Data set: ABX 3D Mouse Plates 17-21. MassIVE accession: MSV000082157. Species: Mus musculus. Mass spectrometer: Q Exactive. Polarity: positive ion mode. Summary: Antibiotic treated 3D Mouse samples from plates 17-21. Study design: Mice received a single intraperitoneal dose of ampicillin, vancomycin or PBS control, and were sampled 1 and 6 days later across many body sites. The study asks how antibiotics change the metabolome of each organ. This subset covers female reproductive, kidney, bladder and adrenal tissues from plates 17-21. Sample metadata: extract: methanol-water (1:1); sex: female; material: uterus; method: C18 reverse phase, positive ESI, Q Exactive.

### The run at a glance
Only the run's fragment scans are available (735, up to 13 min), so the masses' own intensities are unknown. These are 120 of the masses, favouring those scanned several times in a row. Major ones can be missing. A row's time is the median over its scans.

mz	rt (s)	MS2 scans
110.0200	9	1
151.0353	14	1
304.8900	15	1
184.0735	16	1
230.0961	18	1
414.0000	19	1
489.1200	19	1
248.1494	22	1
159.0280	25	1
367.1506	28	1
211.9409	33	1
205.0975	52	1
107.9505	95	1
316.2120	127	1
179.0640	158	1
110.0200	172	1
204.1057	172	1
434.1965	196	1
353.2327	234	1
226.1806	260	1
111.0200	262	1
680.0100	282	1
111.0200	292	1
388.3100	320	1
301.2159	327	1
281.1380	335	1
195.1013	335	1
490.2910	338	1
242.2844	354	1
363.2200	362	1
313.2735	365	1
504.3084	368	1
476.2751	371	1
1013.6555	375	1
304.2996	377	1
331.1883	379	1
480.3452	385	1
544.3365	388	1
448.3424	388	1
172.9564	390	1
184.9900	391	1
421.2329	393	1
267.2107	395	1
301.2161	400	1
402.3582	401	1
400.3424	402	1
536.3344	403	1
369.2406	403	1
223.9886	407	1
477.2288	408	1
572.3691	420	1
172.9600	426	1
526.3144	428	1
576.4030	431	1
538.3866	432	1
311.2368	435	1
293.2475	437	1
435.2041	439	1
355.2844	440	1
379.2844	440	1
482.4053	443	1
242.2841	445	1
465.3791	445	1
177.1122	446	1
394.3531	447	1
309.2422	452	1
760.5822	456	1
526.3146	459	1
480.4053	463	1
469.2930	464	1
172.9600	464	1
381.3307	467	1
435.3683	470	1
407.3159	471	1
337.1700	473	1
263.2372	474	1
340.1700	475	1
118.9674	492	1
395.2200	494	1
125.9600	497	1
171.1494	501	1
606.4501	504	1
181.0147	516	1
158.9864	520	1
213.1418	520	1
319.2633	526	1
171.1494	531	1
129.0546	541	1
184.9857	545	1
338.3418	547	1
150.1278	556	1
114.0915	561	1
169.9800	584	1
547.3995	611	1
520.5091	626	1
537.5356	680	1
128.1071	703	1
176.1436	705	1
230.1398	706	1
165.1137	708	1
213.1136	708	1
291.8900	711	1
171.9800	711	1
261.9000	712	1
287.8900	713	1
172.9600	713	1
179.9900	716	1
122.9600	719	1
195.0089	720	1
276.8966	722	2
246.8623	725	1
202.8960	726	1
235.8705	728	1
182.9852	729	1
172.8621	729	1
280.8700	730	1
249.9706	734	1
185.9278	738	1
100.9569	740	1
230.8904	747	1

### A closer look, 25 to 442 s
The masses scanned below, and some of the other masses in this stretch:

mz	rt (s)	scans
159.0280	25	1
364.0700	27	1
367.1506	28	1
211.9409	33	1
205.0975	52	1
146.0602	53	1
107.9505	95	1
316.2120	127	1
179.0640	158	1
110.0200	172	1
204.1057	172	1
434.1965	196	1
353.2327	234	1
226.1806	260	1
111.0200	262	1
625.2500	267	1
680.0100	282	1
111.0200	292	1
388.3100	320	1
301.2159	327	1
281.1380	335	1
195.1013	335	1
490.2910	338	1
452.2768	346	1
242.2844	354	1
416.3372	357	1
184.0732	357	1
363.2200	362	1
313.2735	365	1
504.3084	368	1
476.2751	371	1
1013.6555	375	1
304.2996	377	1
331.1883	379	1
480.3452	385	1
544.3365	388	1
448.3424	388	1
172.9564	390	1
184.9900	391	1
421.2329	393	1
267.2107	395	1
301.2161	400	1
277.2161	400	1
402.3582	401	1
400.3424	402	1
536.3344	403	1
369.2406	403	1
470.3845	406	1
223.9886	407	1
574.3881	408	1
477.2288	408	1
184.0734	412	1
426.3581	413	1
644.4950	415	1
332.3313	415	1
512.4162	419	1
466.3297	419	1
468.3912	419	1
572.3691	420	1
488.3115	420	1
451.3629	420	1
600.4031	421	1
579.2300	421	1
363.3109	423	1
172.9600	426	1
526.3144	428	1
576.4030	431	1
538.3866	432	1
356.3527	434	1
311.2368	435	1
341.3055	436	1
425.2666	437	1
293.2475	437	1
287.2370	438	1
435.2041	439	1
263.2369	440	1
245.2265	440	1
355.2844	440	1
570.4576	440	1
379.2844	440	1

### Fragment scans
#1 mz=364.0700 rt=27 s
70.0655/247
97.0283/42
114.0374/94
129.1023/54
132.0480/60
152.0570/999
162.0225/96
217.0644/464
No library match. No formula scored well. Low-mass fragments fit 129.1023 C6H13N2O+, 70.0655 C4H8N+.

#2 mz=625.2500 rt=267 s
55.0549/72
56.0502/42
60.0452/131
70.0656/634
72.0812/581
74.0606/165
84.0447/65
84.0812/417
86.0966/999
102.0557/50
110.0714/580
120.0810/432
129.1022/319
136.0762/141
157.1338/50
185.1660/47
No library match. No formula scored well. Low-mass fragments fit 136.0762 C8H10NO+, 129.1022 C6H13N2O+, 120.0810 C8H10N+, 110.0714 C5H8N3+, 86.0966 C5H12N+, 84.0812 C5H10N+, 84.0447 C4H6NO+, 74.0606 C3H8NO+, 72.0812 C4H10N+, 70.0656 C4H8N+.

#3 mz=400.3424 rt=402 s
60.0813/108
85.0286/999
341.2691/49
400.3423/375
Ion formula C23H46NO4+; adduct and structure open.
Peak assignments: m/z 60.0813 C3H10N+; m/z 85.0286 C4H5O2+; m/z 341.2691 C20H37O4+ (C3H9N lost); m/z 400.3423 C23H46NO4+ (precursor)

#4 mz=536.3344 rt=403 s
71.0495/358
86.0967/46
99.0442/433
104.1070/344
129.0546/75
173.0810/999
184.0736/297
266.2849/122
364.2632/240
Ion formula C26H51NO8P+; adduct and structure open.
Peak assignments: m/z 71.0495 C4H7O+; m/z 86.0967 C5H12N+; m/z 99.0442 C5H7O2+; m/z 104.1070 C5H14NO+; m/z 129.0546 C6H9O3+; m/z 173.0810 C8H13O4+; m/z 184.0736 C5H15NO4P+; m/z 266.2849 C18H36N+

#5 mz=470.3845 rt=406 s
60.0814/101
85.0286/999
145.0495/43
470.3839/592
Fragments are those of a acylcarnitine. Mass fits CAR 20:1;O, C27H51NO5, as [M+H]+.
Peak assignments: m/z 60.0814 C3H10N+; m/z 85.0286 C4H5O2+; m/z 145.0495 C6H9O4+; m/z 470.3839 C27H52NO5+ (precursor)

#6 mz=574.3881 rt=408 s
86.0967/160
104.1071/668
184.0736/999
Lipid: LPC 22:3 (C30H56NO7P, [M+H]+).
Peak assignments: m/z 86.0967 C5H12N+; m/z 104.1071 C5H14NO+; m/z 184.0736 C5H15NO4P+

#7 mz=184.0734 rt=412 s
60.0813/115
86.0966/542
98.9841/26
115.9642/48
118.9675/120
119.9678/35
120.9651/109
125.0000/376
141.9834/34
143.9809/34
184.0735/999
Ion formula C5H15NO4P+; adduct and structure open.
Peak assignments: m/z 60.0813 C3H10N+ (C2H5O4P lost); m/z 86.0966 C5H12N+ (H3PO4 lost); m/z 98.9841 H4O4P+ (C5H11N lost); m/z 125.0000 C2H6O4P+ (C3H9N lost); m/z 184.0735 C5H15NO4P+ (precursor)

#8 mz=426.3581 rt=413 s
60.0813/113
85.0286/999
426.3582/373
Ion formula C25H48NO4+; adduct and structure open. Class: Fatty Acyls.
Peak assignments: m/z 60.0813 C3H10N+; m/z 85.0286 C4H5O2+; m/z 426.3582 C25H48NO4+ (precursor)

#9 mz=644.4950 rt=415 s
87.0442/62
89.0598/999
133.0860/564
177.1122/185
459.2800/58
Likely formula C32H66O11 ([M+NH4]+, ion C32H70NO11+).
Peak assignments: m/z 87.0442 C4H7O2+; m/z 89.0598 C4H9O2+; m/z 133.0860 C6H13O3+; m/z 177.1122 C8H17O4+; m/z 459.2800 C20H43O11+ (C12H27N lost)
Candidates for C32H66O11 [M+NH4]+, with the chance of each: CCCCCCCCCCCCOCCOCCOCCOCCOCCOCCOCCOCCOCCOCCO: 0.37; CC(C)CC(C)CC(CC(C)C)OCCOCCOCCOCCOCCOCCOCCOCCOCCOCCO: 0.06; CCCCCCCCCCC(C)OCCOCCOCCOCCOCCOCCOCCOCCOCCOCCO (in silico): 0.04; none of these: 0.53

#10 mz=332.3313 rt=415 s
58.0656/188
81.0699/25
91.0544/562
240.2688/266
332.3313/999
Ion formula C23H42N+; adduct and structure open. Class: Benzene and substituted derivatives.
Peak assignments: m/z 58.0656 C3H8N+; m/z 81.0699 C6H9+; m/z 91.0544 C7H7+; m/z 240.2688 C16H34N+ (C7H8 lost); m/z 332.3313 C23H42N+ (precursor)

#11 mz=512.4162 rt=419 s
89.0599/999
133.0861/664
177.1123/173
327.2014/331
Likely formula C26H54O8 ([M+NH4]+, ion C26H58NO8+). Class: Organooxygen compounds.
Peak assignments: m/z 89.0599 C4H9O2+; m/z 133.0861 C6H13O3+; m/z 177.1123 C8H17O4+; m/z 327.2014 C14H31O8+ (C12H27N lost)

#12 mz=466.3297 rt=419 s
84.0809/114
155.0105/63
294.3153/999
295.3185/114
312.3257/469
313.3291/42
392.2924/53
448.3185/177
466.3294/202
Likely formula C23H48NO6P ([M+H]+, ion C23H49NO6P+).
Peak assignments: m/z 84.0809 C5H10N+; m/z 155.0105 C3H8O5P+; m/z 294.3153 C20H40N+ (C3H9O6P lost); m/z 312.3257 C20H42NO+ (C3H7O5P lost); m/z 392.2924 C20H43NO4P+ (C3H6O2 lost); m/z 448.3185 C23H47NO5P+ (H2O lost); m/z 466.3294 C23H49NO6P+ (precursor)
Candidates for C23H48NO6P [M+H]+, with the chance of each: CCCCCCCCC=CCCCCCCCCNCCOP(=O)(O)OCC(O)CO (in silico): 0.09; none of these: 0.91

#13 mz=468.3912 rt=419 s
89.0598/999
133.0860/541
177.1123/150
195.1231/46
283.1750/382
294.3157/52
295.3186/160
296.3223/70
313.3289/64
Likely formula C24H50O7 ([M+NH4]+, ion C24H54NO7+).
Peak assignments: m/z 195.1231 C8H19O5+; m/z 283.1750 C12H27O7+ (C12H27N lost)
Candidates for C24H50O7 [M+NH4]+, with the chance of each: Hexaethylene glycol monododecyl ether, CCCCCCCCCCCCOCCOCCOCCOCCOCCOCCO: 0.15; CCCCCCCCCCC(C)OCCOCCOCCOCCOCCOCCO (in silico): 0.05; CCCCCCCC(CCCC)OCCOCCOCCOCCOCCOCCO: 0.04; none of these: 0.76

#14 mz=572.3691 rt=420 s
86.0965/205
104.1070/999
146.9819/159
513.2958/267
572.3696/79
Likely formula C28H56NO7P ([M+Na]+, ion C28H56NNaO7P+). Class: Glycerophospholipids.
Peak assignments: m/z 86.0965 C5H12N+; m/z 104.1070 C5H14NO+; m/z 146.9819 C2H5NaO4P+; m/z 513.2958 C25H47NaO7P+ (C3H9N lost); m/z 572.3696 C28H56NNaO7P+ (precursor)

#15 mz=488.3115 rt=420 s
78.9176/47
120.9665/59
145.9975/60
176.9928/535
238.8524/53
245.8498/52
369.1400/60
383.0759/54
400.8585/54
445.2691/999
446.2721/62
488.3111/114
Appears at about the same time as scan 12, and the two masses fit one molecule, C23H48NO6P, as [M+H]+ there and [M+Na]+ here. Likely the lipid LPE O-18:1 (C23H48NO6P, [M+Na]+).
Peak assignments: m/z 145.9975 C2H6NNaO3P+; m/z 176.9928 C3H7NaO5P+; m/z 445.2691 C21H43NaO6P+ (C2H5N lost); m/z 488.3111 C23H48NNaO6P+ (precursor)

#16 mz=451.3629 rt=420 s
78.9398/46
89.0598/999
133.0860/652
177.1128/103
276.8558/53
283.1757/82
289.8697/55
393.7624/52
Elutes with scan 13, and the two masses fit one molecule, C24H50O7, as [M+NH4]+ there and [M+H]+ here. [M+H]+ of C24H50O7; a weak lead is Hexaethylene glycol monododecyl ether, CCCCCCCCCCCCOCCOCCOCCOCCOCCOCCO or something close to it.
Peak assignments: m/z 283.1757 C12H27O7+ (C12H24 lost)

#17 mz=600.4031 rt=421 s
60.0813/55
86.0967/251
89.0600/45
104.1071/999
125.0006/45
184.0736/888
Lipid: LPC 24:4 (C32H58NO7P, [M+H]+).
Peak assignments: m/z 60.0813 C3H10N+; m/z 86.0967 C5H12N+; m/z 104.1071 C5H14NO+; m/z 125.0006 C2H6O4P+; m/z 184.0736 C5H15NO4P+

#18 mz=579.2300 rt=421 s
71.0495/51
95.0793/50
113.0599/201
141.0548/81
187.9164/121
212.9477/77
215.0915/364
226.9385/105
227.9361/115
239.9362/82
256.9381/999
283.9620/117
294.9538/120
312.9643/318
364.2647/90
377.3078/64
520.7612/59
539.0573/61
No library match. No formula scored well. Low-mass fragments fit 141.0548 C7H9O3+, 113.0599 C6H9O2+, 71.0495 C4H7O+.

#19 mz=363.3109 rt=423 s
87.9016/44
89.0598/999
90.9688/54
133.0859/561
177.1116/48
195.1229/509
Likely formula C20H42O5 ([M+H]+, ion C20H43O5+).
Peak assignments: m/z 195.1229 C8H19O5+ (C12H24 lost)

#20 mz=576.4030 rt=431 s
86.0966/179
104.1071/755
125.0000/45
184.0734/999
Fragments are those of a lysophosphatidylcholine. Mass fits LPC 22:2, C30H58NO7P, as [M+H]+.
Peak assignments: m/z 86.0966 C5H12N+; m/z 104.1071 C5H14NO+; m/z 125.0000 C2H6O4P+; m/z 184.0734 C5H15NO4P+

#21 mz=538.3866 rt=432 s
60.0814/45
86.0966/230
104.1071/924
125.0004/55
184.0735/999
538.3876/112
LPC 19:0, C27H56NO7P, [M+H]+; lysophosphatidylcholine by its class-specific fragments.
Peak assignments: m/z 60.0814 C3H10N+; m/z 86.0966 C5H12N+; m/z 104.1071 C5H14NO+; m/z 125.0004 C2H6O4P+; m/z 184.0735 C5H15NO4P+; m/z 538.3876 C27H57NO7P+ (precursor)

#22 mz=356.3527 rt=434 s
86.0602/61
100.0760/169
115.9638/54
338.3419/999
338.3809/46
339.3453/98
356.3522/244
Likely formula C22H45NO2 ([M+H]+, ion C22H46NO2+).
Peak assignments: m/z 86.0602 C4H8NO+; m/z 100.0760 C5H10NO+; m/z 338.3419 C22H44NO+ (H2O lost); m/z 356.3522 C22H46NO2+ (precursor)

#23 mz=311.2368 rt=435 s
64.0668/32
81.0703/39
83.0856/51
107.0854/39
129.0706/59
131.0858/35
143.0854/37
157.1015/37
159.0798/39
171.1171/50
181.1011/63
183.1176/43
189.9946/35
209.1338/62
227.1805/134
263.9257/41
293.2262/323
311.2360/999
Ion formula C22H31O+; adduct and structure open.
Peak assignments: m/z 81.0703 C6H9+; m/z 83.0856 C6H11+; m/z 107.0854 C8H11+; m/z 129.0706 C10H9+ (C12H22O lost); m/z 131.0858 C10H11+ (C12H20O lost); m/z 143.0854 C11H11+ (C11H20O lost); m/z 157.1015 C12H13+ (C10H18O lost); m/z 159.0798 C11H11O+ (C11H20 lost); m/z 171.1171 C13H15+ (C9H16O lost); m/z 181.1011 C14H13+ (C8H18O lost); m/z 183.1176 C14H15+ (C8H16O lost); m/z 227.1805 C17H23+ (C5H8O lost); m/z 293.2262 C22H29+ (H2O lost); m/z 311.2360 C22H31O+ (precursor)
Candidates for C22H34O3 [M+H-2H2O]+, with the chance of each: CCCCCC(O)C=CC1C2C=CC(C2)C1CC=CCCCC(=O)O: 0.14; none of these: 0.86

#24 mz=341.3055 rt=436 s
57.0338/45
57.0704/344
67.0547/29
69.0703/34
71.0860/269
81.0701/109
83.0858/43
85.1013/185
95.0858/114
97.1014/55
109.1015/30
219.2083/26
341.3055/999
Ion formula C21H41O3+; adduct and structure open. Class: Glycerolipids.
Peak assignments: m/z 57.0338 C3H5O+; m/z 57.0704 C4H9+; m/z 67.0547 C5H7+; m/z 69.0703 C5H9+; m/z 71.0860 C5H11+; m/z 81.0701 C6H9+; m/z 83.0858 C6H11+; m/z 85.1013 C6H13+; m/z 95.0858 C7H11+; m/z 97.1014 C7H13+; m/z 109.1015 C8H13+; m/z 341.3055 C21H41O3+ (precursor)

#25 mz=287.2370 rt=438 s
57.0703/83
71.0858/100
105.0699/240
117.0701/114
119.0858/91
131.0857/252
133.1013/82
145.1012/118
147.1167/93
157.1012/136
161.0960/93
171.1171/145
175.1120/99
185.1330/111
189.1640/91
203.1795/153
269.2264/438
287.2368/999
Ion formula C20H31O+; adduct and structure open.
Peak assignments: m/z 57.0703 C4H9+; m/z 71.0858 C5H11+; m/z 105.0699 C8H9+ (C12H22O lost); m/z 117.0701 C9H9+ (C11H22O lost); m/z 119.0858 C9H11+ (C11H20O lost); m/z 131.0857 C10H11+ (C10H20O lost); m/z 133.1013 C10H13+ (C10H18O lost); m/z 145.1012 C11H13+ (C9H18O lost); m/z 147.1167 C11H15+ (C9H16O lost); m/z 157.1012 C12H13+ (C8H18O lost); m/z 161.0960 C11H13O+ (C9H18 lost); m/z 171.1171 C13H15+ (C7H16O lost); m/z 175.1120 C12H15O+ (C8H16 lost); m/z 185.1330 C14H17+ (C6H14O lost); m/z 189.1640 C14H21+ (C6H10O lost); m/z 203.1795 C15H23+ (C5H8O lost); m/z 269.2264 C20H29+ (H2O lost); m/z 287.2368 C20H31O+ (precursor)

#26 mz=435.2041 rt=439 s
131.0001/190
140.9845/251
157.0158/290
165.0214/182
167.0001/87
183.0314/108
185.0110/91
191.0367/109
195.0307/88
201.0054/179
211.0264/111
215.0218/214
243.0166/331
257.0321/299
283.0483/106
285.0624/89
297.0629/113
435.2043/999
C21H28FN4O5+ fits the precursor's mass; [M+H]+ of C21H27FN4O5. Structure not assigned.
Peak assignments: m/z 157.0158 C4H2FN4O2+; m/z 183.0314 C6H4FN4O2+; m/z 185.0110 C5H2FN4O3+; m/z 191.0367 C8H4FN4O+; m/z 201.0054 C5H2FN4O4+; m/z 211.0264 C7H4FN4O3+; m/z 215.0218 C6H4FN4O4+; m/z 243.0166 C7H4FN4O5+ (C14H24 lost); m/z 257.0321 C8H6FN4O5+ (C13H22 lost); m/z 283.0483 C10H8FN4O5+ (C11H20 lost); m/z 285.0624 C10H10FN4O5+ (C11H18 lost); m/z 297.0629 C11H10FN4O5+ (C10H18 lost); m/z 435.2043 C21H28FN4O5+ (precursor)

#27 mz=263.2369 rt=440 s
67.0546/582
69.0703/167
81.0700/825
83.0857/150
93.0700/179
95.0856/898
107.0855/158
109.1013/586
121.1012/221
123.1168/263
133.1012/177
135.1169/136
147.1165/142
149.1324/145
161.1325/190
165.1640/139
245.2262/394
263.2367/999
Ion formula C18H31O+; adduct and structure open.
Peak assignments: m/z 67.0546 C5H7+ (C13H24O lost); m/z 69.0703 C5H9+ (C13H22O lost); m/z 81.0700 C6H9+ (C12H22O lost); m/z 83.0857 C6H11+ (C12H20O lost); m/z 93.0700 C7H9+ (C11H22O lost); m/z 95.0856 C7H11+ (C11H20O lost); m/z 107.0855 C8H11+ (C10H20O lost); m/z 109.1013 C8H13+ (C10H18O lost); m/z 121.1012 C9H13+ (C9H18O lost); m/z 123.1168 C9H15+ (C9H16O lost); m/z 133.1012 C10H13+ (C8H18O lost); m/z 135.1169 C10H15+ (C8H16O lost); m/z 147.1165 C11H15+ (C7H16O lost); m/z 149.1324 C11H17+ (C7H14O lost); m/z 161.1325 C12H17+ (C6H14O lost); m/z 165.1640 C12H21+ (C6H10O lost); m/z 245.2262 C18H29+ (H2O lost); m/z 263.2367 C18H31O+ (precursor)

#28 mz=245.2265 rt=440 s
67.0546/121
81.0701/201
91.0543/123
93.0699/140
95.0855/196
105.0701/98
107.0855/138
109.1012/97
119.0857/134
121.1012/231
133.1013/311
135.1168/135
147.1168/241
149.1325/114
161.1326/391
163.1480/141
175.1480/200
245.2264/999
Ion formula C18H29+; adduct and structure open.
Peak assignments: m/z 67.0546 C5H7+ (C13H22 lost); m/z 81.0701 C6H9+ (C12H20 lost); m/z 91.0543 C7H7+ (C11H22 lost); m/z 93.0699 C7H9+ (C11H20 lost); m/z 95.0855 C7H11+ (C11H18 lost); m/z 105.0701 C8H9+ (C10H20 lost); m/z 107.0855 C8H11+ (C10H18 lost); m/z 109.1012 C8H13+ (C10H16 lost); m/z 119.0857 C9H11+ (C9H18 lost); m/z 121.1012 C9H13+ (C9H16 lost); m/z 133.1013 C10H13+ (C8H16 lost); m/z 135.1168 C10H15+ (C8H14 lost); m/z 147.1168 C11H15+ (C7H14 lost); m/z 149.1325 C11H17+ (C7H12 lost); m/z 161.1326 C12H17+ (C6H12 lost); m/z 163.1480 C12H19+ (C6H10 lost); m/z 175.1480 C13H19+ (C5H10 lost); m/z 245.2264 C18H29+ (precursor)

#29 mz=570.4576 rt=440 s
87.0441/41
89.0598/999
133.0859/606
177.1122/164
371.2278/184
Likely formula C29H60O9 ([M+NH4]+, ion C29H64NO9+).
Peak assignments: m/z 87.0441 C4H7O2+; m/z 89.0598 C4H9O2+; m/z 133.0859 C6H13O3+; m/z 177.1122 C8H17O4+; m/z 371.2278 C16H35O9+ (C13H29N lost)
Candidates for C29H60O9 [M+NH4]+, with the chance of each: CCCCCCCCCCCC(C)OCCOCCOCCOCCOCCOCCOCCOCCO: 0.26; CCCCCCCCCCCCCOCCOCCOCCOCCOCCOCCOCCOCCO: 0.14; CCCCCCCCCCC(CC)OCCOCCOCCOCCOCCOCCOCCOCCO (in silico): 0.04; CCCCCCC(CCCCCC)OCCOCCOCCOCCOCCOCCOCCOCCO (in silico): 0.03; none of these: 0.53

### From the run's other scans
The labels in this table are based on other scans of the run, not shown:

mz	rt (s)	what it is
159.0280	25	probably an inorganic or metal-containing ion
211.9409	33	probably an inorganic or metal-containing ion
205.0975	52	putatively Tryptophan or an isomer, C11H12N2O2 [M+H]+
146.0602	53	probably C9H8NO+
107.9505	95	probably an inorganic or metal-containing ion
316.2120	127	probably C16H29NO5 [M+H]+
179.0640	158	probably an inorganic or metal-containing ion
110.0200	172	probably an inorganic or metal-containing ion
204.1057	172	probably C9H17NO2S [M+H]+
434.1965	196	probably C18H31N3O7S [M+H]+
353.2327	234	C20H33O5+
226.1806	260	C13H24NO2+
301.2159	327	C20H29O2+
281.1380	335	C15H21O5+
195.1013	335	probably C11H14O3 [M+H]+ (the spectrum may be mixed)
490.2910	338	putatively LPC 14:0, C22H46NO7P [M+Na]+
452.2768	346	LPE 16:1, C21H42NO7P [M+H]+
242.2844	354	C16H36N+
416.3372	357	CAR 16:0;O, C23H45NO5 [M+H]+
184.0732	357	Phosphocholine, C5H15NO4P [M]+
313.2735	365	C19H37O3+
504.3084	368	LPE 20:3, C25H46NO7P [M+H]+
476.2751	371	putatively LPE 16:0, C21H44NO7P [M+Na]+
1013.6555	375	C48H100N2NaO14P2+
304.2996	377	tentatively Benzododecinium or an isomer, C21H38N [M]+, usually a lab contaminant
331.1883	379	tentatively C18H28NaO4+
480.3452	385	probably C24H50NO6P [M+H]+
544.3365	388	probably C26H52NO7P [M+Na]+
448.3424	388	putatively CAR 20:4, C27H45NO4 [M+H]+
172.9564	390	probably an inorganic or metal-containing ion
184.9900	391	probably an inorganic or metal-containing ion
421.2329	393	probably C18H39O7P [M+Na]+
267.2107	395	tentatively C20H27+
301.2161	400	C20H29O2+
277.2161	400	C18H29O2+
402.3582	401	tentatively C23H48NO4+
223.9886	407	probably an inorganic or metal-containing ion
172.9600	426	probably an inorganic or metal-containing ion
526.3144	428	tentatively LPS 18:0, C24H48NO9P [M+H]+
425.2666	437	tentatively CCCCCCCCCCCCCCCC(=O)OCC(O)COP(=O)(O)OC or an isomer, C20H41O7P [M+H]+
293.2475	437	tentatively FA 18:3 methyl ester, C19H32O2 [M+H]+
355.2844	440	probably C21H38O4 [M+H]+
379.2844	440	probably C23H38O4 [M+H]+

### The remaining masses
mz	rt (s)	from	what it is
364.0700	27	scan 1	no label
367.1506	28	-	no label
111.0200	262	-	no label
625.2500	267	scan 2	no label
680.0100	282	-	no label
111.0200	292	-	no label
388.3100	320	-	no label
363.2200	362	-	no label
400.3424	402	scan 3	C23H46NO4+
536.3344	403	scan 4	C26H51NO8P+
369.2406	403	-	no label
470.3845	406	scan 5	CAR 20:1;O, C27H51NO5 [M+H]+
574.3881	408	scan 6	LPC 22:3, C30H56NO7P [M+H]+
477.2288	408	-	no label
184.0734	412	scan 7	C5H15NO4P+
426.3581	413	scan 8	C25H48NO4+
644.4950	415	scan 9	probably C32H66O11 [M+NH4]+, in a PEG-type series, so probably a contaminant
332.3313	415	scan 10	C23H42N+
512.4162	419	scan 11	probably C26H54O8 [M+NH4]+, in a PEG-type series, so probably a contaminant
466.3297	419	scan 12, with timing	probably [M+H]+ of the molecule that gives 488.3115 (likely LPE O-18:1)
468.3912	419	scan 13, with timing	probably [M+NH4]+ of the molecule that gives 451.3629 (tentatively Hexaethylene glycol monododecyl ether or an isomer), usually a lab contaminant
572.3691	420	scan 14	probably C28H56NO7P [M+Na]+
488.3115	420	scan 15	likely LPE O-18:1, C23H48NO6P [M+Na]+
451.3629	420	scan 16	tentatively Hexaethylene glycol monododecyl ether or an isomer, C24H50O7 [M+H]+, usually a lab contaminant
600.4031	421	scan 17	LPC 24:4, C32H58NO7P [M+H]+
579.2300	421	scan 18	no label
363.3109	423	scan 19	probably C20H42O5 [M+H]+
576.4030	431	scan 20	LPC 22:2, C30H58NO7P [M+H]+
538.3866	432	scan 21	LPC 19:0, C27H56NO7P [M+H]+
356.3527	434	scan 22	probably C22H45NO2 [M+H]+
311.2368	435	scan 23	C22H31O+
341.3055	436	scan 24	C21H41O3+
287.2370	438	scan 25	C20H31O+
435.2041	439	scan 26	probably C21H27FN4O5 [M+H]+
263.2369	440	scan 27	C18H31O+
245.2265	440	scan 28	C18H29+
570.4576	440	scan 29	probably C29H60O9 [M+NH4]+, in a PEG-type series, so probably a contaminant

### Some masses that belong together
- At 420 s, 2 masses probably come from one molecule, likely LPE O-18:1 (C23H48NO6P): 488.3115 [M+Na]+ and 466.3297 [M+H]+.
- At 420 s, 2 masses probably come from one molecule, tentatively Hexaethylene glycol monododecyl ether or an isomer (C24H50O7), usually a lab contaminant: 451.3629 [M+H]+ and 468.3912 [M+NH4]+.